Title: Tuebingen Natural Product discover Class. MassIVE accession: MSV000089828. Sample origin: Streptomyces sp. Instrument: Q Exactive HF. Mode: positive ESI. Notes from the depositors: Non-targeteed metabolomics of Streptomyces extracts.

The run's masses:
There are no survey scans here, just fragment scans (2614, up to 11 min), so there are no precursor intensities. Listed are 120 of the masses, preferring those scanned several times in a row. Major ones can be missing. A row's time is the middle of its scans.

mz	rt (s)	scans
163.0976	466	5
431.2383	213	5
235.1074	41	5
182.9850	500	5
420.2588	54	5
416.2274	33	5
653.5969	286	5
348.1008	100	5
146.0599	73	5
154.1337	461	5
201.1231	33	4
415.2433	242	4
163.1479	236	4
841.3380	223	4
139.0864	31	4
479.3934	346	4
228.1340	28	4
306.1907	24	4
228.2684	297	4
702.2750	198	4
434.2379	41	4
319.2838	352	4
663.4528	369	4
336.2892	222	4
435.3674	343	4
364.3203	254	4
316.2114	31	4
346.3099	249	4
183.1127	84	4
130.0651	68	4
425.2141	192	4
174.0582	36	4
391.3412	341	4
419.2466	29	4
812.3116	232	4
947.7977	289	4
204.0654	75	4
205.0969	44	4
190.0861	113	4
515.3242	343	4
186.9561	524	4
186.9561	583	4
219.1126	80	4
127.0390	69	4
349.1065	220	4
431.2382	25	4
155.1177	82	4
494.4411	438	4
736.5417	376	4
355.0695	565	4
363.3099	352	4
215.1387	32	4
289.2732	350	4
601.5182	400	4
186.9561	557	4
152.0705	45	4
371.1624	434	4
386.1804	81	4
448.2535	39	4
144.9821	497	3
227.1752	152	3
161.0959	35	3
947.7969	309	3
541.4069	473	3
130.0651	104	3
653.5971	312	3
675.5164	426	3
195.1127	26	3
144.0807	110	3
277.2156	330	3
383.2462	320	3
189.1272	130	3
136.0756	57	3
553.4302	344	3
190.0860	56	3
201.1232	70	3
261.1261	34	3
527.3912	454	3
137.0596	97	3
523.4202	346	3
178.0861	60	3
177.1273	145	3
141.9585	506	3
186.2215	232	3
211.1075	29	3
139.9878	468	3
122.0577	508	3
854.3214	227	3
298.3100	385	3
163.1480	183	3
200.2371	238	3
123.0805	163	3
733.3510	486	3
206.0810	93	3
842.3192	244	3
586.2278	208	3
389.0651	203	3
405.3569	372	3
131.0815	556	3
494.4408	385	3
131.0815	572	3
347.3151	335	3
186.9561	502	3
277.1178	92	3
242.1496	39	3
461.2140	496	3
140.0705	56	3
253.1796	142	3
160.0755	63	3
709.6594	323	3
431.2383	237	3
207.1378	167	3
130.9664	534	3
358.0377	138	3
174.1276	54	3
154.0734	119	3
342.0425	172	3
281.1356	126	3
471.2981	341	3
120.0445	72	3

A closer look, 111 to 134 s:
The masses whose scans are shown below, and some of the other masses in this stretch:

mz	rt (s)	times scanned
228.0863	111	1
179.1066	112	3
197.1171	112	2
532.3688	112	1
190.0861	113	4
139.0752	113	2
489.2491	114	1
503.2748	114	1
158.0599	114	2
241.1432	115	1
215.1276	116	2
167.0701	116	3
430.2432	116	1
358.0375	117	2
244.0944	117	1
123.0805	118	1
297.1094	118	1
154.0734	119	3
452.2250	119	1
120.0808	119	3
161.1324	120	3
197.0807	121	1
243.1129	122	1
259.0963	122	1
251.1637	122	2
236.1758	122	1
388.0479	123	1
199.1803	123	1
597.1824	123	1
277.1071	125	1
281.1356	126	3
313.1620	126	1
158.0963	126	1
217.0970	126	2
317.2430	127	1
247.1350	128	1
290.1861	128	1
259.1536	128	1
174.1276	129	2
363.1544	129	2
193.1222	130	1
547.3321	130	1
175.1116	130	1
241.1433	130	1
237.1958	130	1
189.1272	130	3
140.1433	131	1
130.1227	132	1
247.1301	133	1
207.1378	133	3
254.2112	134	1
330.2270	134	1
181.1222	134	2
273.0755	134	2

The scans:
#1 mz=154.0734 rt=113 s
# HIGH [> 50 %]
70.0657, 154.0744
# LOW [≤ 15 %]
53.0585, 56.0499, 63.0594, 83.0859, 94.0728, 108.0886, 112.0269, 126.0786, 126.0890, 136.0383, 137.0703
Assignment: Neutral losses: CO to 126.0786, C3H6 to 112.0269.

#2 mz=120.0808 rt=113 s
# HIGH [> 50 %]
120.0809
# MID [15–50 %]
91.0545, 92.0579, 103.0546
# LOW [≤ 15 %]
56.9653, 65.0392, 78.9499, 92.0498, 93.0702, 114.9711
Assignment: The ion is C8H10N+.
Fragment ions:
  65.0392: C5H5+
  91.0545: C7H7+
  92.0498: C6H6N+
  93.0702: C7H9+
  103.0546: C8H7+
  120.0809: C8H10N+ precursor

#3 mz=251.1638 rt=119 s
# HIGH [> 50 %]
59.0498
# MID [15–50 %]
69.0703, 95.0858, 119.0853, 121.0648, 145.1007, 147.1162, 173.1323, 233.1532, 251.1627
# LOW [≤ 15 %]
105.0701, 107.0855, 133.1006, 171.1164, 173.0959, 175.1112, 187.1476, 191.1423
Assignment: Likely formula C15H22O3 ([M+H]+, ion C15H23O3+).
Fragment ions:
  59.0498: C3H7O+
  69.0703: C5H9+
  95.0858: C7H11+
  105.0701: C8H9+
  107.0855: C8H11+
  119.0853: C9H11+
  121.0648: C8H9O+
  133.1006: C10H13+
  145.1007: C11H13+
  147.1162: C11H15+
  171.1164: C13H15+
  173.0959: C12H13O+
  173.1323: C13H17+
  175.1112: C12H15O+
  187.1476: C14H19+
  191.1423: C13H19O+
  233.1532: C15H21O2+
  251.1627: C15H23O3+ precursor

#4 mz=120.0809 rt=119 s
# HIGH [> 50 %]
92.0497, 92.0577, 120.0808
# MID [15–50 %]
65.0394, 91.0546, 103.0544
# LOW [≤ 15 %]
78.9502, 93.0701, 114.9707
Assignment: Neutral losses: NH3 to 103.0544, C2H4 to 92.0497. Fragments with one fitting formula: 103.0544 C8H7+, 93.0701 C7H9+, 92.0497 C6H6N+, 91.0546 C7H7+.

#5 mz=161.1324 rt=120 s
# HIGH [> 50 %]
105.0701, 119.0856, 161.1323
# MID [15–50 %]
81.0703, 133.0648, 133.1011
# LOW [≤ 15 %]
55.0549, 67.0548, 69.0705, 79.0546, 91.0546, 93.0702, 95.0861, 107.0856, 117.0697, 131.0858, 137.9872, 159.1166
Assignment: The ion is C12H17+.
Fragment ions:
  55.0549: C4H7+
  67.0548: C5H7+
  69.0705: C5H9+
  81.0703: C6H9+
  91.0546: C7H7+
  93.0702: C7H9+
  95.0861: C7H11+
  105.0701: C8H9+
  119.0856: C9H11+
  133.1011: C10H13+
  161.1323: C12H17+ precursor

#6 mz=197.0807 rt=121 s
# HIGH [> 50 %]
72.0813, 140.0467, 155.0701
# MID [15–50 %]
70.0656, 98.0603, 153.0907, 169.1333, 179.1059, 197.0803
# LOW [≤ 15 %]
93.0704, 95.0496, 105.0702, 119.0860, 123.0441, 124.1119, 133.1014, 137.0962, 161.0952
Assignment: Neutral losses: C2H2O to 155.0701, CO2 to 153.0907. Fragments with one fitting formula: 155.0701 C8H11O3+, 137.0962 C9H13O+, 123.0441 C7H7O2+, 119.0860 C9H11+, 105.0702 C8H9+, 95.0496 C6H7O+, 93.0704 C7H9+.

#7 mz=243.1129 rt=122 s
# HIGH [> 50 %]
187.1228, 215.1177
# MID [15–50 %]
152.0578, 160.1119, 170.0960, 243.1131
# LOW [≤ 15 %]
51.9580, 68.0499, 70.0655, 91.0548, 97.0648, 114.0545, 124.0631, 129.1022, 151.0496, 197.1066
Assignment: The ion is C14H15N2O2+.
Fragment ions:
  70.0655: C4H8N+
  91.0548: C7H7+
  152.0578: C7H8N2O2+•
  160.1119: C11H14N+
  170.0960: C12H12N+
  187.1228: C12H15N2+
  197.1066: C13H13N2+
  215.1177: C13H15N2O+
  243.1131: C14H15N2O2+ precursor

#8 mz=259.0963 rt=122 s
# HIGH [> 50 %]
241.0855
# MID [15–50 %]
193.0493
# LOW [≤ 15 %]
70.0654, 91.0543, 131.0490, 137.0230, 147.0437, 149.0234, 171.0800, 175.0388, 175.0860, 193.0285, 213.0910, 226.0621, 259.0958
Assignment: The ion is C15H15O4+.
Fragment ions:
  137.0230: C7H5O3+
  175.0388: C10H7O3+
  193.0493: C10H9O4+
  241.0855: C15H13O3+
  259.0958: C15H15O4+ precursor

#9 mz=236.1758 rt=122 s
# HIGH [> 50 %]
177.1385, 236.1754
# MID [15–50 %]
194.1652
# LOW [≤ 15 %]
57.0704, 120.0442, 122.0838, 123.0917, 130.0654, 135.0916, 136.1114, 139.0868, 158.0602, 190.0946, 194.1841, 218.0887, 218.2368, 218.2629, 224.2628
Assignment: The ion is C13H22N3O+.
Fragment ions:
  177.1385: C11H17N2+
  194.1652: C11H20N3+
  236.1754: C13H22N3O+ precursor

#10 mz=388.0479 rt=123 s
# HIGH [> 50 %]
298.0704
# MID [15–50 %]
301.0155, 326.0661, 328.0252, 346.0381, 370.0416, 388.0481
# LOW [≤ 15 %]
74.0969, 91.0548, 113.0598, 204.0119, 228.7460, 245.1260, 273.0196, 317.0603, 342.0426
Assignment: Tentative formulas, best first: C10H18N3O9S2+, score 0.42. Neutral losses: C2H2O to 346.0381. Fragments with one fitting formula: 113.0598 C6H9O2+, 74.0969 C4H12N+.

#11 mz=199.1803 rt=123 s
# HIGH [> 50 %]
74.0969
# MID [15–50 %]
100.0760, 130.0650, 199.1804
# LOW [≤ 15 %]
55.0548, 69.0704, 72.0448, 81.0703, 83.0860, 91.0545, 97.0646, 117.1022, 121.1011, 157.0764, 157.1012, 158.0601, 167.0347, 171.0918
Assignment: Likely formula C11H22N2O ([M+H]+, ion C11H23N2O+). Class: Organic carbonic acids and derivatives.
Candidates for C11H22N2O [M+H]+, with the chance of each:
  3-cyclohexyl-1,1-diethylurea, CCN(CC)C(=O)NC1CCCCC1 (20%)
  other (80%)
Fragment ions:
  72.0448: C3H6NO+
  74.0969: C4H12N+
  83.0860: C6H11+
  100.0760: C5H10NO+
  199.1804: C11H23N2O+ precursor

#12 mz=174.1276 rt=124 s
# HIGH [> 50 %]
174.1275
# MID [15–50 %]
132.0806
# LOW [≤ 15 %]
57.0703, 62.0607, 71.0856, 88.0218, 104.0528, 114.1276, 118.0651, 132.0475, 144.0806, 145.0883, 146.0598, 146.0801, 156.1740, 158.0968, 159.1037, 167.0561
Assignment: Likely formula C12H15N ([M+H]+, ion C12H16N+).
Candidates for C12H15N [M+H]+, with the chance of each:
  2,2,4-Trimethyl-1,2-dihydroquinoline, CC1=CC(C)(C)Nc2ccccc21 (23%)
  other (77%)
Fragment ions:
  57.0703: C4H9+
  71.0856: C5H11+
  118.0651: C8H8N+
  132.0806: C9H10N+
  144.0806: C10H10N+
  145.0883: C10H11N+•
  158.0968: C11H12N+
  159.1037: C11H13N+•
  174.1275: C12H16N+ precursor

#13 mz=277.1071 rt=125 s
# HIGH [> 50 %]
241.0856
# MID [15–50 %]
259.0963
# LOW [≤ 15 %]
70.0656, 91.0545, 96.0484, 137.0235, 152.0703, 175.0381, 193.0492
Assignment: Likely formula C15H16O5 ([M+H]+, ion C15H17O5+).
Fragment ions:
  91.0545: C7H7+
  137.0235: C7H5O3+
  193.0492: C10H9O4+
  241.0856: C15H13O3+
  259.0963: C15H15O4+

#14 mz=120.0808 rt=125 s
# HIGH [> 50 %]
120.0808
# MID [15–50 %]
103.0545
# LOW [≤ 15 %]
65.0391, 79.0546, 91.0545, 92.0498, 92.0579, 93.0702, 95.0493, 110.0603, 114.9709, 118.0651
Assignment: The ion is C8H10N+. Class: Organonitrogen compounds.
Fragment ions:
  91.0545: C7H7+
  92.0498: C6H6N+
  93.0702: C7H9+
  103.0545: C8H7+
  120.0808: C8H10N+ precursor

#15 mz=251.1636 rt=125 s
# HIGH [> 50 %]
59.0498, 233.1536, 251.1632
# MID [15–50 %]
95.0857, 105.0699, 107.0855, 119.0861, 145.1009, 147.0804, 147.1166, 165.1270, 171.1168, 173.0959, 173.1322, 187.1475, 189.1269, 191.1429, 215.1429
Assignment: Likely formula C15H22O3 ([M+H]+, ion C15H23O3+).
Fragment ions:
  59.0498: C3H7O+
  95.0857: C7H11+
  105.0699: C8H9+
  107.0855: C8H11+
  119.0861: C9H11+
  145.1009: C11H13+
  147.0804: C10H11O+
  147.1166: C11H15+
  165.1270: C11H17O+
  171.1168: C13H15+
  173.0959: C12H13O+
  173.1322: C13H17+
  187.1475: C14H19+
  189.1269: C13H17O+
  191.1429: C13H19O+
  215.1429: C15H19O+
  233.1536: C15H21O2+
  251.1632: C15H23O3+ precursor

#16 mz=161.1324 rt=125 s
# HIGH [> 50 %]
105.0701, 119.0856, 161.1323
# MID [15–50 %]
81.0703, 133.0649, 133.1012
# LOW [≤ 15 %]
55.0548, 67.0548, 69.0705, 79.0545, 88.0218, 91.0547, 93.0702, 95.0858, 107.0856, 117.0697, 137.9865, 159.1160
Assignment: The ion is C12H17+.
Fragment ions:
  55.0548: C4H7+
  67.0548: C5H7+
  69.0705: C5H9+
  79.0545: C6H7+
  81.0703: C6H9+
  91.0547: C7H7+
  93.0702: C7H9+
  95.0858: C7H11+
  105.0701: C8H9+
  107.0856: C8H11+
  119.0856: C9H11+
  133.1012: C10H13+
  161.1323: C12H17+ precursor

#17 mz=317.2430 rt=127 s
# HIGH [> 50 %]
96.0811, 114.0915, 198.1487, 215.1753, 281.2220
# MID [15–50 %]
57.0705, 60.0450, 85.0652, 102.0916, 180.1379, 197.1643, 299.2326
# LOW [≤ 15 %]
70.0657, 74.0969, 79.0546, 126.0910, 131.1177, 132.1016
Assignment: Likely formula C16H32N2O4 ([M+H]+, ion C16H33N2O4+).
Fragment ions:
  57.0705: C4H9+
  60.0450: C2H6NO+
  70.0657: C4H8N+
  74.0969: C4H12N+
  79.0546: C6H7+
  85.0652: C5H9O+
  96.0811: C6H10N+
  102.0916: C5H12NO+
  114.0915: C6H12NO+
  126.0910: C7H12NO+
  131.1177: C6H15N2O+
  132.1016: C6H14NO2+
  197.1643: C11H21N2O+
  198.1487: C11H20NO2+
  215.1753: C11H23N2O2+
  281.2220: C16H29N2O2+
  299.2326: C16H31N2O3+

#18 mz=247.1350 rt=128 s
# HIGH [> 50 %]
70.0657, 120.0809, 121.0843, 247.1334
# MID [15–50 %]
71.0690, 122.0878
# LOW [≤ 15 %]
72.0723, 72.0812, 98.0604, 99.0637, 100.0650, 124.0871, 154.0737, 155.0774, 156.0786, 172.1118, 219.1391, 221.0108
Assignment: No annotation.

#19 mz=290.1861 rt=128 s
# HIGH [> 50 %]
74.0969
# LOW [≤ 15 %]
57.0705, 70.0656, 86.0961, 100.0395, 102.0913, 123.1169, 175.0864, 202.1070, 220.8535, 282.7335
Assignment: Tentative formulas, best first: C16H24N3O2+, score 0.87. Top candidate: [M+H]+ of C16H23N3O2. If C16H24N3O2+: fragments: 123.1169 C9H15+, 102.0913 C5H12NO+, 100.0395 C4H6NO2+, 74.0969 C4H12N+, 57.0705 C4H9+.

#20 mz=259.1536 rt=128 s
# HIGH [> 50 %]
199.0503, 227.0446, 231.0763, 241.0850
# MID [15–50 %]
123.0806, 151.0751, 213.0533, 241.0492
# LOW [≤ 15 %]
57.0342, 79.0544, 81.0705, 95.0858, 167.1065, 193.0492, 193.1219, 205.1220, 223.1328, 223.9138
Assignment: The ion is C13H23O5+. This ion alone may not settle the call. Much of the strong signal is not assigned to this ion.

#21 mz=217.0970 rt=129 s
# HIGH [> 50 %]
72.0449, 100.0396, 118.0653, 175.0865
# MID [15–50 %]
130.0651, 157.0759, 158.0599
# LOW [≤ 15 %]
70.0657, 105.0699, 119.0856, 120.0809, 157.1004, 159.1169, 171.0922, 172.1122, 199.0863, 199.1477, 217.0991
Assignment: The ion is C12H13N2O2+. Class: Indoles and derivatives.
Fragment ions:
  70.0657: C4H8N+
  72.0449: C3H6NO+
  100.0396: C4H6NO2+
  118.0653: C8H8N+
  120.0809: C8H10N+
  130.0651: C9H8N+
  157.0759: C10H9N2+
  158.0599: C10H8NO+
  171.0922: C11H11N2+
  175.0865: C10H11N2O+
  199.0863: C12H11N2O+
  217.0991: C12H13N2O2+ precursor

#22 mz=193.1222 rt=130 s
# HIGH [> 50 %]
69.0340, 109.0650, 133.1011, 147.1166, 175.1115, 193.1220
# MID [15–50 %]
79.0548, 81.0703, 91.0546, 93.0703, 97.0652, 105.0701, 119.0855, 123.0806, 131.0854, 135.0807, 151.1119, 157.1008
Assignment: The ion is C12H17O2+.
Fragment ions:
  69.0340: C4H5O+
  79.0548: C6H7+
  81.0703: C6H9+
  91.0546: C7H7+
  93.0703: C7H9+
  97.0652: C6H9O+
  105.0701: C8H9+
  109.0650: C7H9O+
  119.0855: C9H11+
  123.0806: C8H11O+
  131.0854: C10H11+
  133.1011: C10H13+
  135.0807: C9H11O+
  147.1166: C11H15+
  151.1119: C10H15O+
  157.1008: C12H13+
  175.1115: C12H15O+
  193.1220: C12H17O2+ precursor

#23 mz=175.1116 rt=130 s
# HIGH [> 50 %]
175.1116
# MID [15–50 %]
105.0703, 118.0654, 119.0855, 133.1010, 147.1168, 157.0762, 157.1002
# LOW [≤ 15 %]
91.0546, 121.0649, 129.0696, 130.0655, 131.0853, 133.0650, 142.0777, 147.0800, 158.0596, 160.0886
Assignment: The ion is C12H15O+.
Fragment ions:
  91.0546: C7H7+
  105.0703: C8H9+
  119.0855: C9H11+
  121.0649: C8H9O+
  129.0696: C10H9+
  131.0853: C10H11+
  133.0650: C9H9O+
  133.1010: C10H13+
  142.0777: C11H10+•
  147.0800: C10H11O+
  147.1168: C11H15+
  160.0886: C11H12O+•
  175.1116: C12H15O+ precursor

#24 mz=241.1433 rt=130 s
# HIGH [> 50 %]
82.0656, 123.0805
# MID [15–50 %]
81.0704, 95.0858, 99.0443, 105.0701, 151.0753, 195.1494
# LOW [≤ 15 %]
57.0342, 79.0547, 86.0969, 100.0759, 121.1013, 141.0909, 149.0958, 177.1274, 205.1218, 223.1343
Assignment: Neutral losses: C6H10O4 to 95.0858. Fragments with one fitting formula: 149.0958 C10H13O+, 141.0909 C8H13O2+, 123.0805 C8H11O+, 121.1013 C9H13+, 105.0701 C8H9+, 99.0443 C5H7O2+, 95.0858 C7H11+, 86.0969 C5H12N+, 82.0656 C5H8N+, 81.0704 C6H9+, 79.0547 C6H7+.

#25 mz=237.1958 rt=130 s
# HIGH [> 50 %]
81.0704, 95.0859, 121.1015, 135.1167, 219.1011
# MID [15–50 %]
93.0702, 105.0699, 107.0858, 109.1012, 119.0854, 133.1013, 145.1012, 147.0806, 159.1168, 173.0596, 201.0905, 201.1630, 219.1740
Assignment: Fragments with one fitting formula: 135.1167 C10H15+, 133.1013 C10H13+, 121.1015 C9H13+, 119.0854 C9H11+, 109.1012 C8H13+, 107.0858 C8H11+, 105.0699 C8H9+, 95.0859 C7H11+, 93.0702 C7H9+, 81.0704 C6H9+.

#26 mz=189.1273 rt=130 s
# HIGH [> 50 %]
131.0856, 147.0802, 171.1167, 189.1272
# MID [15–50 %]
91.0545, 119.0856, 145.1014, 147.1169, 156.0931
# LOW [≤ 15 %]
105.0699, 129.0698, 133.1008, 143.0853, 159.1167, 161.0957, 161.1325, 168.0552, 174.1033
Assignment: The ion is C13H17O+.
Fragment ions:
  91.0545: C7H7+
  105.0699: C8H9+
  119.0856: C9H11+
  129.0698: C10H9+
  131.0856: C10H11+
  133.1008: C10H13+
  143.0853: C11H11+
  145.1014: C11H13+
  147.0802: C10H11O+
  147.1169: C11H15+
  156.0931: C12H12+•
  159.1167: C12H15+
  161.0957: C11H13O+
  161.1325: C12H17+
  171.1167: C13H15+
  174.1033: C12H14O+•
  189.1272: C13H17O+ precursor

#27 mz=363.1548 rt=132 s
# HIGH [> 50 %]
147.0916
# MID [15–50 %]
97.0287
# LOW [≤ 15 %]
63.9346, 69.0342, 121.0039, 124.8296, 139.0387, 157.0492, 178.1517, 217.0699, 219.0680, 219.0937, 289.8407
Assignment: Tentative formulas, best first: C18H23N2O6+, score 0.87. Top candidate: [M+H]+ of C18H22N2O6. If C18H23N2O6+: fragment formulas: 157.0492 C7H9O4+, 147.0916 C9H11N2+, 139.0387 C7H7O3+, 97.0287 C5H5O2+.

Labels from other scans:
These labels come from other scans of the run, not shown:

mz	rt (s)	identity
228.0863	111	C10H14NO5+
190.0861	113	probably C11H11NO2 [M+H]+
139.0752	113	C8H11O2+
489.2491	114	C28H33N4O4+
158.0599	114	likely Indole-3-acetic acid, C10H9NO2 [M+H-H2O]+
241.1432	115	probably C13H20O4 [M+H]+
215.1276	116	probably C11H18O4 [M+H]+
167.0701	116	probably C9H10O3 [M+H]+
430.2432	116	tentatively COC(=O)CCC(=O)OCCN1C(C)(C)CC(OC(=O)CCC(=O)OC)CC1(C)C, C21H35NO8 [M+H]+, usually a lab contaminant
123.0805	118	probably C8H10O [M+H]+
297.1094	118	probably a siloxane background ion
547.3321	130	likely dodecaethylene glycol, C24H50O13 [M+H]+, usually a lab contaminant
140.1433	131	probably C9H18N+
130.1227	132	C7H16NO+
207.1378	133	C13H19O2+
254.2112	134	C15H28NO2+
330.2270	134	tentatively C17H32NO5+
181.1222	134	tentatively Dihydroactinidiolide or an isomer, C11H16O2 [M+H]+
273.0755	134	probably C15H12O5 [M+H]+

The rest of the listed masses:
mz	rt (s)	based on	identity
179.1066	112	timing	probably [M+H-2H2O]+ of the molecule that gives 215.1276 (C11H18O4)
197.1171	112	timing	probably [M+H-H2O]+ of the molecule that gives 215.1276 (C11H18O4)
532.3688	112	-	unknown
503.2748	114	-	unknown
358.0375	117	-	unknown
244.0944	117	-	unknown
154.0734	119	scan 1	unknown
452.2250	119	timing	probably [M+Na]+ of the molecule that gives 430.2432 (C21H35NO8), usually a lab contaminant
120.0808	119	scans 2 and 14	C8H10N+
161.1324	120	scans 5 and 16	C12H17+
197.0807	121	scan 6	unknown
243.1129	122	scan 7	C14H15N2O2+
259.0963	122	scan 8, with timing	probably [M+H-H2O]+ of the molecule that gives 277.1071 (C15H16O5)
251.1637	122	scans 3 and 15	probably C15H22O3 [M+H]+
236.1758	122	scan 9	C13H22N3O+
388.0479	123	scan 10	unknown
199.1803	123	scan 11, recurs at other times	probably C11H22N2O [M+H]+ (perhaps background, or a peak's tail)
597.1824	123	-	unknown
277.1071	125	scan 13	probably C15H16O5 [M+H]+
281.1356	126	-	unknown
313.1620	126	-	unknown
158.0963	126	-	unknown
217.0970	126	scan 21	C12H13N2O2+
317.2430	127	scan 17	probably C16H32N2O4 [M+H]+
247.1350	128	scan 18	unknown
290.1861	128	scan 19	unknown
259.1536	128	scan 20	probably C13H23O5+ (the spectrum may be mixed)
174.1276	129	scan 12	probably C12H15N [M+H]+
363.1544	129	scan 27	unknown
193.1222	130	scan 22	C12H17O2+
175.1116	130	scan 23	C12H15O+
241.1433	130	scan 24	unknown
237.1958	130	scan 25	unknown
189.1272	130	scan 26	C13H17O+
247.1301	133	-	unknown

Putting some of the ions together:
- At 116 s, 3 masses probably come from one molecule, C11H18O4: 215.1276 [M+H]+, 197.1171 [M+H-H2O]+ and 179.1066 [M+H-2H2O]+.
- At 116 s, 2 masses probably come from one molecule, tentatively COC(=O)CCC(=O)OCCN1C(C)(C)CC(OC(=O)CCC(=O)OC)CC1(C)C (C21H35NO8), usually a lab contaminant: 430.2432 [M+H]+ and 452.2250 [M+Na]+.
- At 125 s, 2 masses probably come from one molecule, C15H16O5: 277.1071 [M+H]+ and 259.0963 [M+H-H2O]+.